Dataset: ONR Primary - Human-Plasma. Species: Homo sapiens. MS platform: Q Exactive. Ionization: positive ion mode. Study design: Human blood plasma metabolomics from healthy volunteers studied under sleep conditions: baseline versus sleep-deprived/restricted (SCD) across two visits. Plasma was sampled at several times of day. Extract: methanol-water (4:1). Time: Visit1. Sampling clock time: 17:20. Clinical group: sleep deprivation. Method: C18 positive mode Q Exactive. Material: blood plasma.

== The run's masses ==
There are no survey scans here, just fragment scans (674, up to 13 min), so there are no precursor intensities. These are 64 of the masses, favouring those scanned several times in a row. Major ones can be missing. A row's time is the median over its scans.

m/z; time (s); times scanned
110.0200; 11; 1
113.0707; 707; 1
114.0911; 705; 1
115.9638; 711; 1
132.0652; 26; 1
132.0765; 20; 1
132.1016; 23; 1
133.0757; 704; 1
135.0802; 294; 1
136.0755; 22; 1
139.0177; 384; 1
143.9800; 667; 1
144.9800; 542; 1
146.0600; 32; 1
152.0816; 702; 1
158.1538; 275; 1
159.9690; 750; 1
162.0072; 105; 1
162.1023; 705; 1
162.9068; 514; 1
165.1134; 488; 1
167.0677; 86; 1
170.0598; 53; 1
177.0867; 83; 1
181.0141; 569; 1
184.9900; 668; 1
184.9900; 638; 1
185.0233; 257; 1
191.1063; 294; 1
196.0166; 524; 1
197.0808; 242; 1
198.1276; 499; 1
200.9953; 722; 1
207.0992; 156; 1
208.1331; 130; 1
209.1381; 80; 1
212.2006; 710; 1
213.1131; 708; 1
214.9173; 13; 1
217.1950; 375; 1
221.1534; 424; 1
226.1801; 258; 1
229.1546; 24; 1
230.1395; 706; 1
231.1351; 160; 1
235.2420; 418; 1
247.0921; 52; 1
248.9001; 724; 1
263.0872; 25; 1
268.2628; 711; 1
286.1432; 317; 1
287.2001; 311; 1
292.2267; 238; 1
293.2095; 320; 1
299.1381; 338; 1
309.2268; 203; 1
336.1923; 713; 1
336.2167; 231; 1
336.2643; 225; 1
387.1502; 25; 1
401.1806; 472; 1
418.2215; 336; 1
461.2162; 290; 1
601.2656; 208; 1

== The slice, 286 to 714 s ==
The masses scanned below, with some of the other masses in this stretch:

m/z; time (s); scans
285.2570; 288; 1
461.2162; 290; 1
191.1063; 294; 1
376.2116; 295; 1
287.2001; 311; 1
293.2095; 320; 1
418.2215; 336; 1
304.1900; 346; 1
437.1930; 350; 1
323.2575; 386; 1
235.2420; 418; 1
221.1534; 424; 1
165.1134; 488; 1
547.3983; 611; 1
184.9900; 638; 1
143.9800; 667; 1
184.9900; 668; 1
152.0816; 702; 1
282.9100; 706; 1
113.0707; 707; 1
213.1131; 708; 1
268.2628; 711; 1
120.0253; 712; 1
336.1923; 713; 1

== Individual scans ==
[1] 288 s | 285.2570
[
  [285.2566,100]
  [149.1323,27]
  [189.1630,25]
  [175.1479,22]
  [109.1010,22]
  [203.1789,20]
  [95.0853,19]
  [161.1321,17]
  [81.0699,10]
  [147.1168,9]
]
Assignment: Composition C21H33+; not identified further.
Annotated peaks: 81.0699: C6H9+; 95.0853: C7H11+ (C14H22 lost); 109.1010: C8H13+ (C13H20 lost); 147.1168: C11H15+ (C10H18 lost); 149.1323: C11H17+ (C10H16 lost); 161.1321: C12H17+ (C9H16 lost); 175.1479: C13H19+ (C8H14 lost); 189.1630: C14H21+ (C7H12 lost); 203.1789: C15H23+ (C6H10 lost); 285.2566: C21H33+ precursor
Possible structures (probability): pregnanediol, CC(O)C1CCC2C3CCC4CC(O)CCC4(C)C3CCC12C as [M+H-2H2O]+, p=46%; 5alpha-pregnene-3beta-ol, C=CC1CCC2C3CCC4CC(O)CCC4(C)C3CCC12C as [M+H-H2O]+, p=4%; not listed, p=50%

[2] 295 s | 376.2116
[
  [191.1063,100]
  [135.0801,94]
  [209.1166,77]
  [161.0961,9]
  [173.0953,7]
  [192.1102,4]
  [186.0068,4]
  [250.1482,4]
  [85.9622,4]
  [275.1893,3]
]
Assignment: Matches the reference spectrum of Bisphenol A (2,3-dihydroxypropyl) glycidyl ether. Formula C21H26O5, ion [M+NH4]+, structure OC(CO)COc1ccc(C(C)(C)c2ccc(OCC3CO3)cc2)cc1.
Annotated peaks: 135.0801: C9H11O+; 161.0961: C11H13O+; 173.0953: C12H13O+; 191.1063: C12H15O2+ (piece *C(C)(C)c1ccc(OCC2CO2)cc1); 209.1166: C12H17O3+ (piece *C(C)(C)c1ccc(OCC(O)CO)cc1)

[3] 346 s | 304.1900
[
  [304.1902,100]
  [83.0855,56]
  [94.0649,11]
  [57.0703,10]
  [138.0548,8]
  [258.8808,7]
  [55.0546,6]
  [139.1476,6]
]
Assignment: Composition C18H26NO3+; not identified further.
Annotated peaks: 55.0546: C4H7+; 57.0703: C4H9+; 83.0855: C6H11+; 94.0649: C6H8N+; 138.0548: C7H8NO2+ (C11H18O lost); 139.1476: C10H19+ (C8H7NO3 lost); 304.1902: C18H26NO3+ precursor

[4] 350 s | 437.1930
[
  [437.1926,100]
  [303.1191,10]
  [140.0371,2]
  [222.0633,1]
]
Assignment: Composition C24H30NaO6+; not identified further.
Annotated peaks: 303.1191: C15H20NaO5+ (C9H10O lost); 437.1926: C24H30NaO6+ precursor
Possible structures for C24H30O6 [M+Na]+ (probability): Dimethyldibenzylidene sorbitol, Cc1ccc(C2OC3COC(c4ccc(C)c(C)c4)OC3C(C(O)CO)O2)cc1C, p=6%; CCc1ccc(C2OC3COC(c4ccc(CC)cc4)OC3C(C(O)CO)O2)cc1, p=5%; Cc1ccc(C2OC3COC(c4ccc(C)cc4C)OC3C(C(O)CO)O2)c(C)c1, p=4%; not listed, p=85%

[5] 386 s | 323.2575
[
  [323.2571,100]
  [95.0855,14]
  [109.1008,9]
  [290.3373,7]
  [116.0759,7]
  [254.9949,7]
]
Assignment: Composition C20H35O3+; not identified further.
Annotated peaks: 95.0855: C7H11+; 109.1008: C8H13+; 323.2571: C20H35O3+ precursor
Possible structures for C20H34O3 [M+H]+ (probability): CC1CCC2C(C)(C)CCCC2(C)C12CCC1(COC(O)C1)O2, p=7%; CC(C)C1CCC(C)(O)C2C3CC4(C)CCCC(C)(O4)C(O3)C12, p=7%; CC1CCC2(O1)C(C)C1(CC3C(C)(C)CCCC32C)OCCO1, p=4%; not listed, p=82%

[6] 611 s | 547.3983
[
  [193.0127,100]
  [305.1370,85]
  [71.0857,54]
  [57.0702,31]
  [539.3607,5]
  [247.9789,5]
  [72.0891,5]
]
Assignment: Composition C33H55O6+; not identified further. Likely class: Benzene and substituted derivatives.
Annotated peaks: 57.0702: C4H9+; 71.0857: C5H11+; 193.0127: C9H5O5+; 305.1370: C17H21O5+

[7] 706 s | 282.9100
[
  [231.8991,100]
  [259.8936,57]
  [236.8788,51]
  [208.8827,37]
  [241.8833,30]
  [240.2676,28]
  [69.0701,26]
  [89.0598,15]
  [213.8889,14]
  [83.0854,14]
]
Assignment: Reads as inorganic or metal-containing ion.

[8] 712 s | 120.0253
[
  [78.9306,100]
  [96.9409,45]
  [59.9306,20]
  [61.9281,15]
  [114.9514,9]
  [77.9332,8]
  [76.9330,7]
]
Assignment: Reads as inorganic or metal-containing ion.

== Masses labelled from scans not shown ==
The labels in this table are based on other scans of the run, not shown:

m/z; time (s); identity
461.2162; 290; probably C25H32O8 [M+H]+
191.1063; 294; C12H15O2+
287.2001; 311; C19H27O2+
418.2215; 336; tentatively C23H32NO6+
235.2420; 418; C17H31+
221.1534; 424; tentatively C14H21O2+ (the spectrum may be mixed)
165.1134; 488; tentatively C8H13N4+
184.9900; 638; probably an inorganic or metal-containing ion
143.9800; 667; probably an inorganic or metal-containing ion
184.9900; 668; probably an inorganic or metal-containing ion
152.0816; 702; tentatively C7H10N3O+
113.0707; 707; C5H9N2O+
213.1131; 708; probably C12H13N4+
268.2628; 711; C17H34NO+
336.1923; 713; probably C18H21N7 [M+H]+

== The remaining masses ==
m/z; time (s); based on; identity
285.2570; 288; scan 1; C21H33+
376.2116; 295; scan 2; putatively Bisphenol A (2,3-dihydroxypropyl) glycidyl ether, C21H26O5 [M+NH4]+, usually a lab contaminant
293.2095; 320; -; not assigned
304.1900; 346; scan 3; C18H26NO3+
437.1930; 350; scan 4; C24H30NaO6+
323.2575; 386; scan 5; C20H35O3+
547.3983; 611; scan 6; C33H55O6+
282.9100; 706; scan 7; probably an inorganic or metal-containing ion
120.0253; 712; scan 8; probably an inorganic or metal-containing ion